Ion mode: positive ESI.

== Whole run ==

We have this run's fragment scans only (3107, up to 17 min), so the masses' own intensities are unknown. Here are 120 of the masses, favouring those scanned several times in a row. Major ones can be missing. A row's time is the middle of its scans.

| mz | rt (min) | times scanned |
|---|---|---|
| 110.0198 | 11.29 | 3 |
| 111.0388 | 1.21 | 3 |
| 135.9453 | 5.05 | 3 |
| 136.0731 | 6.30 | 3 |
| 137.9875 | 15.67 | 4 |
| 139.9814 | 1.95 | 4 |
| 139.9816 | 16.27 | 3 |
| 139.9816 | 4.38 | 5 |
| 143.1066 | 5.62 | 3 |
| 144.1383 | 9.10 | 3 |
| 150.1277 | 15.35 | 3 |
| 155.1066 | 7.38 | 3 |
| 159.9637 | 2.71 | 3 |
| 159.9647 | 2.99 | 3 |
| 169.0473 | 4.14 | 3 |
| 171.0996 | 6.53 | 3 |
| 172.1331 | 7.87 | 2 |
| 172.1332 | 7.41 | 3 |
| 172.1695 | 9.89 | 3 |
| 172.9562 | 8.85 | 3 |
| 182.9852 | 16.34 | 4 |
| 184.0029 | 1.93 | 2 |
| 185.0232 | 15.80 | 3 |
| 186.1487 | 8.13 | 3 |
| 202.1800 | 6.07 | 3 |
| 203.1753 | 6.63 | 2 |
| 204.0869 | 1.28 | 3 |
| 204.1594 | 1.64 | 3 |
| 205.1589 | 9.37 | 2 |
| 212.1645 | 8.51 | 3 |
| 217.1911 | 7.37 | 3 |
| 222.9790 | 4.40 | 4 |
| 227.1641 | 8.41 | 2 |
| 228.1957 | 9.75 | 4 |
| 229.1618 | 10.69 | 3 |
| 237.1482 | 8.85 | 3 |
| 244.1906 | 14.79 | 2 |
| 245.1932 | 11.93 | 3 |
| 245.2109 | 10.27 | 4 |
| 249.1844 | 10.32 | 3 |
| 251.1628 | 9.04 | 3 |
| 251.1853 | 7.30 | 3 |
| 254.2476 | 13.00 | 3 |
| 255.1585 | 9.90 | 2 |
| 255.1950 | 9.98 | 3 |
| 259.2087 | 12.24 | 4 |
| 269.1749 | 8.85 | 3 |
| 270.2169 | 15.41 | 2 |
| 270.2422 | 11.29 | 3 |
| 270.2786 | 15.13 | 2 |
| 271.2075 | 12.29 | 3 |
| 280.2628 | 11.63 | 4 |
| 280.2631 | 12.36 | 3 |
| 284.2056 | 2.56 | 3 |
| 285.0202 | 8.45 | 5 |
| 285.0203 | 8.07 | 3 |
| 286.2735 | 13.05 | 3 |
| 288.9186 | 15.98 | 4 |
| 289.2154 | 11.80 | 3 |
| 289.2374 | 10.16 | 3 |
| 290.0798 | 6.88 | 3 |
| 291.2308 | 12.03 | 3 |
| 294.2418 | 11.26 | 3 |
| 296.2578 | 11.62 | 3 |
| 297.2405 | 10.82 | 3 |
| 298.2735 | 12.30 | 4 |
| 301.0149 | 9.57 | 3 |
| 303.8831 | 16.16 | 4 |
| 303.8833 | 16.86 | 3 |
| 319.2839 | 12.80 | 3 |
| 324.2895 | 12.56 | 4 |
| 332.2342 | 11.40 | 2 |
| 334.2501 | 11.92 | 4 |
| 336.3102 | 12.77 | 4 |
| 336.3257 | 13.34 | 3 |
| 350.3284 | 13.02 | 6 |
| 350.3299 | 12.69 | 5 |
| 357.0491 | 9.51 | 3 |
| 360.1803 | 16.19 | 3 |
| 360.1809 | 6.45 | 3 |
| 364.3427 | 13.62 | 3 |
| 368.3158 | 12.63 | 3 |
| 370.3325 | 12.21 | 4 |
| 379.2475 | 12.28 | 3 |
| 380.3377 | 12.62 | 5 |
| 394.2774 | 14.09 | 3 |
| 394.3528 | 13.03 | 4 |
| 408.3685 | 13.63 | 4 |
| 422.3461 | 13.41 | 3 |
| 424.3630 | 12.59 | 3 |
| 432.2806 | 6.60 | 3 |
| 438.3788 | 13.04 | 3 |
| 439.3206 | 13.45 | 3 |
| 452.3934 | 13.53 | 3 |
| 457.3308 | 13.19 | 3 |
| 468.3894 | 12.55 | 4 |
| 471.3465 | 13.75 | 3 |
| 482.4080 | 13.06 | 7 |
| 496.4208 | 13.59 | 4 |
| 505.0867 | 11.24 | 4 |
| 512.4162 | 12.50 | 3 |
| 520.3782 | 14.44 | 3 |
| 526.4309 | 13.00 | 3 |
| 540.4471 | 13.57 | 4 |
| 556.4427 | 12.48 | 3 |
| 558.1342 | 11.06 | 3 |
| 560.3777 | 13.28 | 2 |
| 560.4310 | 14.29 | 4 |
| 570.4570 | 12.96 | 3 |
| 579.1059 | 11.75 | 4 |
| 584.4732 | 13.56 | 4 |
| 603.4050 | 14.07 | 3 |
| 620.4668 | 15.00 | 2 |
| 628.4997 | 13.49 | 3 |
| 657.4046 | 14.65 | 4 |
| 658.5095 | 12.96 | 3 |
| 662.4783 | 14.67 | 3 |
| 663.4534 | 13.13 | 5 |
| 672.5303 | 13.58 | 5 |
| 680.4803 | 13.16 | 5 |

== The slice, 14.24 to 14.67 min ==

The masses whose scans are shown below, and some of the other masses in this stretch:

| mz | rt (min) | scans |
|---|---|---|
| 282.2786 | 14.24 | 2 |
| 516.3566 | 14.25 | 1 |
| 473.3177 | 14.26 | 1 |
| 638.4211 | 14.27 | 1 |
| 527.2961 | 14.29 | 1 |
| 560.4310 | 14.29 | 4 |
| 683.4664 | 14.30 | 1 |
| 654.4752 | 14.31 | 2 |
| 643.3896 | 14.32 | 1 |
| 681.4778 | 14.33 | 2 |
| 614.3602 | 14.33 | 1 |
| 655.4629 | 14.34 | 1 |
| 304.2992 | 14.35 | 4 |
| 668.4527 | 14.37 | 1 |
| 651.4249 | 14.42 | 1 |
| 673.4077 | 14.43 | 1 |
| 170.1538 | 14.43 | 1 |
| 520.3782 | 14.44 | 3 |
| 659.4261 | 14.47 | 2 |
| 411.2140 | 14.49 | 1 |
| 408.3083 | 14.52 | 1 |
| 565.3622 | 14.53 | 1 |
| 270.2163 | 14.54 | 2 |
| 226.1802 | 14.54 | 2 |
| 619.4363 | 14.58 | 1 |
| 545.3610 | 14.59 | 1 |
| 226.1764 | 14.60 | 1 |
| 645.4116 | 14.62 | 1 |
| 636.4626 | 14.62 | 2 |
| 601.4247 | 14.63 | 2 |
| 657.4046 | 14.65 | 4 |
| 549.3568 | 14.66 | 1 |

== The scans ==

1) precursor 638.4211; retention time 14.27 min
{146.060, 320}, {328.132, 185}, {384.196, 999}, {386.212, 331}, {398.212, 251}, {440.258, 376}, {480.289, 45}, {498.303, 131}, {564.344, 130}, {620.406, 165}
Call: Formula candidates: C42H56NO4+ 0.39.

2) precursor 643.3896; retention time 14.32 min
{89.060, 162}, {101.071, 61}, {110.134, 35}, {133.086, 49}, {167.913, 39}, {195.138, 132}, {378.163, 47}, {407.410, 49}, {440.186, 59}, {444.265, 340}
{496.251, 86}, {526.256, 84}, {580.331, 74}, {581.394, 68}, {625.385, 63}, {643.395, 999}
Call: Fragments with one fitting formula: 133.086 C6H13O3+, 101.071 C4H9N2O+, 89.060 C4H9O2+.

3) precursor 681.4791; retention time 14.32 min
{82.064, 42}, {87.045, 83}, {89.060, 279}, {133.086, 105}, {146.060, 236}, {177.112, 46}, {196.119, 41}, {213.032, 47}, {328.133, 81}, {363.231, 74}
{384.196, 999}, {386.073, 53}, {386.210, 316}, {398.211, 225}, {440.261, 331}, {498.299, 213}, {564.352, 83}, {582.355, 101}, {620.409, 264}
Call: Fragments with one fitting formula: 133.086 C6H13O3+, 89.060 C4H9O2+, 87.045 C4H7O2+.

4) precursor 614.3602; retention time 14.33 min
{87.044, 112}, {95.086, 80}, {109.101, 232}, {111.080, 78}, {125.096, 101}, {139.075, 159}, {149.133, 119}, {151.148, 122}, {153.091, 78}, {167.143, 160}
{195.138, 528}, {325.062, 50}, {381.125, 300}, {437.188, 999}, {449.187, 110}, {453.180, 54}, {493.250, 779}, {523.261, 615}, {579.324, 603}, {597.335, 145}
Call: Losses from the precursor: NH3 to 597.335, H2O + NH3 to 579.324. Fragments with one fitting formula: 151.148 C11H19+, 149.133 C11H17+, 109.101 C8H13+, 95.086 C7H11+, 87.044 C4H7O2+.

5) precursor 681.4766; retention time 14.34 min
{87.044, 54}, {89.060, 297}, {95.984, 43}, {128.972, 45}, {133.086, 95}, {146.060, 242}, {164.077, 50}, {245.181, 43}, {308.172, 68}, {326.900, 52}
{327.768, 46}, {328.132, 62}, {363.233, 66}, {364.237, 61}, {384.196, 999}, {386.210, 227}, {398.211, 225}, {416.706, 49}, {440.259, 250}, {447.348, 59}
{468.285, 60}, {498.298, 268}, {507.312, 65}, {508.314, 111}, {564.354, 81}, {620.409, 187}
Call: Fragments with one fitting formula: 89.060 C4H9O2+, 87.044 C4H7O2+.

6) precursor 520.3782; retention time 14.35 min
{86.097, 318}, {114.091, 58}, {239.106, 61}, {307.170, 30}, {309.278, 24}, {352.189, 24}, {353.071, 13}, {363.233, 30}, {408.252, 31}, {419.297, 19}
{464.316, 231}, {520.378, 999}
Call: Best ion formula, uncertain: C34H50NO3+. Confidence 0.64.
Peak formulas, by exact mass:
  86.097: C5H12N+
  114.091: C6H12NO+
  239.106: C16H15O2+
  307.170: C21H23O2+
  309.278: C20H37O2+
  363.233: C25H31O2+
  408.252: C26H34NO3+
  464.316: C30H42NO3+ (loss of C4H8)
  520.378: C34H50NO3+ (precursor)

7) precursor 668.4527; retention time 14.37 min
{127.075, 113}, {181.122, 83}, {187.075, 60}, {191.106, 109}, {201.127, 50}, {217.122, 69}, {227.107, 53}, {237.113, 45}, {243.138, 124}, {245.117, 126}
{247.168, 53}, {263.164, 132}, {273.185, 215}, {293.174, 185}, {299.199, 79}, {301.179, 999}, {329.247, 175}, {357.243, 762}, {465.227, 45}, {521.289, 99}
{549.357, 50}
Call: Formula candidates: C40H62NO7+ 0.53. If C40H62NO7+: fragments: 549.357 C35H49O5+, 357.243 C23H33O3+, 329.247 C22H33O2+, 301.179 C19H25O3+, 299.199 C20H27O2+, 293.174 C17H25O4+, 273.185 C18H25O2+, 263.164 C16H23O3+, 247.168 C16H23O2+, 245.117 C15H17O3+, 243.138 C16H19O2+, 237.113 C13H17O4+, 227.107 C15H15O2+, 217.122 C14H17O2+, 201.127 C14H17O+, 191.106 C12H15O2+, 187.075 C12H11O2+, 181.122 C11H17O2+, 127.075 C7H11O2+.

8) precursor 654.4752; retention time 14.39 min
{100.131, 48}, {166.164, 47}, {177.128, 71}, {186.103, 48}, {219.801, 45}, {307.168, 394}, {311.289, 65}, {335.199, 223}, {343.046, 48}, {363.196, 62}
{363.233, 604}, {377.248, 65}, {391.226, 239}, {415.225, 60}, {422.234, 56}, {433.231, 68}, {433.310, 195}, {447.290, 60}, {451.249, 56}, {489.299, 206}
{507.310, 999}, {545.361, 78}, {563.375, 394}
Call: Best ion formula, uncertain: C40H64NO6+. Another ion of the same compound would help confirm this. Much of the strong signal is not assigned to this ion.

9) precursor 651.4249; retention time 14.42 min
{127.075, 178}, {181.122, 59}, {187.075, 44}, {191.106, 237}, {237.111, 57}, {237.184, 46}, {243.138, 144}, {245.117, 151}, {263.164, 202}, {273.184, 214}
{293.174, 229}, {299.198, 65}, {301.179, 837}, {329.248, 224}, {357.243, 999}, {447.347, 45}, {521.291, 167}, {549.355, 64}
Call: Formula candidates: C40H59O7+ 0.61. Top candidate: [M+H]+ of C40H58O7. If C40H59O7+: assigned ions: 549.355 C35H49O5+, 521.291 C32H41O6+, 447.347 C28H47O4+, 357.243 C23H33O3+, 329.248 C22H33O2+, 301.179 C19H25O3+, 293.174 C17H25O4+, 273.184 C18H25O2+, 263.164 C16H23O3+, 245.117 C15H17O3+, 243.138 C16H19O2+, 237.184 C15H25O2+, 237.111 C13H17O4+, 191.106 C12H15O2+, 187.075 C12H11O2+, 181.122 C11H17O2+, 127.075 C7H11O2+.

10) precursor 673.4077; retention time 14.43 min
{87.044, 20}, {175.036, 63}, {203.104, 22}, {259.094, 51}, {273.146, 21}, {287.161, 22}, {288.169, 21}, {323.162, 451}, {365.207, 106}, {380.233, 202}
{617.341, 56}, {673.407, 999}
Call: Formula candidates: C40H58NaO7+ 0.12.

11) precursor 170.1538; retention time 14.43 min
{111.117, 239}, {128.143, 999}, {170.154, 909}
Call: Likely formula C10H19NO ([M+H]+, ion C10H20NO+). Confidence 0.92.
Peak formulas, by exact mass:
  111.117: C8H15+ (loss of C2H5NO)
  128.143: C8H18N+ (loss of C2H2O)
  170.154: C10H20NO+ (precursor)

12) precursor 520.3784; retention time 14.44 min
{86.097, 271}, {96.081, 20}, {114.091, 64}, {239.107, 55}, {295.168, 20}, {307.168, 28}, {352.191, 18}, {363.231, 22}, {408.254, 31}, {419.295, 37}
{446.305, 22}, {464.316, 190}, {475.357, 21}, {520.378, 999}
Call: Best ion formula, uncertain: C34H50NO3+. Confidence 0.64.
Peak formulas, by exact mass:
  86.097: C5H12N+
  96.081: C6H10N+
  114.091: C6H12NO+
  239.107: C16H15O2+
  295.168: C20H23O2+
  307.168: C21H23O2+
  352.191: C22H26NO3+
  363.231: C25H31O2+
  408.254: C26H34NO3+
  419.295: C29H39O2+
  446.305: C30H40NO2+ (loss of C4H10O)
  464.316: C30H42NO3+ (loss of C4H8)
  475.357: C33H47O2+ (loss of CH3NO)
  520.378: C34H50NO3+ (precursor)

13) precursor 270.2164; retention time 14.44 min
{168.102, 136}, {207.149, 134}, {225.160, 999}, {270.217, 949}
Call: Likely formula C14H27N3O2 ([M+H]+, ion C14H28N3O2+). Confidence 0.90.
Peak formulas, by exact mass:
  168.102: C9H14NO2+
  207.149: C12H19N2O+
  225.160: C12H21N2O2+ (loss of C2H7N)
  270.217: C14H28N3O2+ (precursor)

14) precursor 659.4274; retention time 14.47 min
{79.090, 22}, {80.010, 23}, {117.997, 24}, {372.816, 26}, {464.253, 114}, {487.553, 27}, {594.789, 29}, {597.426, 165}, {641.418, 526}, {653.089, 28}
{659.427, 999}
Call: Best ion formula, uncertain: C40H60NaO6+. A better scan would help confirm this. Confidence 0.72.
Peak formulas, by exact mass:
  597.426: C39H58NaO3+ (loss of CH2O3)
  641.418: C40H58NaO5+ (loss of H2O)
  659.427: C40H60NaO6+ (precursor)

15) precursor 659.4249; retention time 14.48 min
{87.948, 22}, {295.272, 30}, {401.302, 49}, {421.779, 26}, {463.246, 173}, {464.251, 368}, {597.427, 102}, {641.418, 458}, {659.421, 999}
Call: Formula candidates: C40H60NaO6+ 0.12.

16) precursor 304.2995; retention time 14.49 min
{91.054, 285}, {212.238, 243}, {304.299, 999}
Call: Likely Benzododecinium, CCCCCCCCCCCC[N+](C)(C)Cc1ccccc1 or a close isomer (C21H38N, [M]+). Confidence 0.77. Likely class: Benzene and substituted derivatives.
Peak formulas, by exact mass:
  91.054: C7H7+
  212.238: C14H30N+ (loss of C7H8)
  304.299: C21H38N+ (precursor)

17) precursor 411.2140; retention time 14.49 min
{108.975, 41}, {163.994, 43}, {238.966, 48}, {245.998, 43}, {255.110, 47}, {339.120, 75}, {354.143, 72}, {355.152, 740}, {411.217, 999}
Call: Best ion formula, uncertain: C23H32NaO5+. Confidence 0.68.
Peak formulas, by exact mass:
  339.120: C18H20NaO5+ (loss of C5H12)
  355.152: C19H24NaO5+ (loss of C4H8)
  411.217: C23H32NaO5+ (precursor)

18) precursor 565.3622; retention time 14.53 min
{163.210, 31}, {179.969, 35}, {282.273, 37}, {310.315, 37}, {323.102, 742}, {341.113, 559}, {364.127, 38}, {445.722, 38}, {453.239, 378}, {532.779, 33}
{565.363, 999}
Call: Formula candidates: C34H49N2O5+ 0.12.

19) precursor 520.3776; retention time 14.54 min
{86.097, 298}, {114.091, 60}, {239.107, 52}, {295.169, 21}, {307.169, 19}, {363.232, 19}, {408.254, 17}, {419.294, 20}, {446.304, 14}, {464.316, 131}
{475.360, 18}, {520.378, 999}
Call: Best ion formula, uncertain: C34H50NO3+. Confidence 0.64.
Peak formulas, by exact mass:
  86.097: C5H12N+
  114.091: C6H12NO+
  239.107: C16H15O2+
  295.169: C20H23O2+
  307.169: C21H23O2+
  363.232: C25H31O2+
  408.254: C26H34NO3+
  419.294: C29H39O2+
  446.304: C30H40NO2+ (loss of C4H10O)
  464.316: C30H42NO3+ (loss of C4H8)
  520.378: C34H50NO3+ (precursor)

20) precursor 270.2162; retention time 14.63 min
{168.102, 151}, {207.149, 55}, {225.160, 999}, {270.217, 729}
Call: Likely formula C14H27N3O2 ([M+H]+, ion C14H28N3O2+). Confidence 0.89.
Peak formulas, by exact mass:
  168.102: C9H14NO2+
  207.149: C12H19N2O+
  225.160: C12H21N2O2+ (loss of C2H7N)
  270.217: C14H28N3O2+ (precursor)

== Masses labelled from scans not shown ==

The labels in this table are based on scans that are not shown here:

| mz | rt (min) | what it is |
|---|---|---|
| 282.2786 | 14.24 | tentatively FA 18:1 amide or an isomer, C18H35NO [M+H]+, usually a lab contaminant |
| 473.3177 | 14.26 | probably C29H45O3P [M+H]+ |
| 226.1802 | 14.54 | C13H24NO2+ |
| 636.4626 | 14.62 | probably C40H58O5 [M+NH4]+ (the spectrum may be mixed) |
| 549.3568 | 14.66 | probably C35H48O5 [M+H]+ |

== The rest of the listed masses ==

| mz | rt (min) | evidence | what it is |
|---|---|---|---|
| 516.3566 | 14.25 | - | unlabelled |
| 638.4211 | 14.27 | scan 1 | unlabelled |
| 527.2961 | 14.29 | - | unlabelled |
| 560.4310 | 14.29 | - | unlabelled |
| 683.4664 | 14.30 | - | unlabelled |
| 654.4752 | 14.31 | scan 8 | tentatively C40H64NO6+ (the spectrum may be mixed) |
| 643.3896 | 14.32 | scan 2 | unlabelled |
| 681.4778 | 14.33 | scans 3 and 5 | unlabelled |
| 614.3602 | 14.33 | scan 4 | unlabelled |
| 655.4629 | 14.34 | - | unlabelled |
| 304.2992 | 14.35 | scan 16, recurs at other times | likely Benzododecinium or an isomer, C21H38N [M]+, usually a lab contaminant (perhaps background, or a peak's tail) |
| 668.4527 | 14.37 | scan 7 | unlabelled |
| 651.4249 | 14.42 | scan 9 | unlabelled |
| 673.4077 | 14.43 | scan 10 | unlabelled |
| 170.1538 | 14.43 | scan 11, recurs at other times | probably C10H19NO [M+H]+ (perhaps background, or a peak's tail) |
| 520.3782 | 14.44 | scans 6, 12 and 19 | tentatively C34H50NO3+ |
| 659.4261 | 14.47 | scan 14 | tentatively C40H60NaO6+ |
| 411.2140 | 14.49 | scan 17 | tentatively C23H32NaO5+ |
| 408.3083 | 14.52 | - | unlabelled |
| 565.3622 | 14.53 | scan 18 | unlabelled |
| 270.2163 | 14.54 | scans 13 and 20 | probably C14H27N3O2 [M+H]+ |
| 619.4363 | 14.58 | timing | probably [M+H]+ of the molecule that gives 636.4626 (C40H58O5) |
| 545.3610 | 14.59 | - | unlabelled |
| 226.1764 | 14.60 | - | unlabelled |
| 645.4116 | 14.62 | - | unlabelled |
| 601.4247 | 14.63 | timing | probably [M+H-H2O]+ of the molecule that gives 636.4626 (C40H58O5) |
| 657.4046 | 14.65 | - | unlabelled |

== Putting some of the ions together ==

- At 14.62 min, 3 masses probably come from one molecule, C40H58O5: 636.4626 [M+NH4]+, 619.4363 [M+H]+ and 601.4247 [M+H-H2O]+.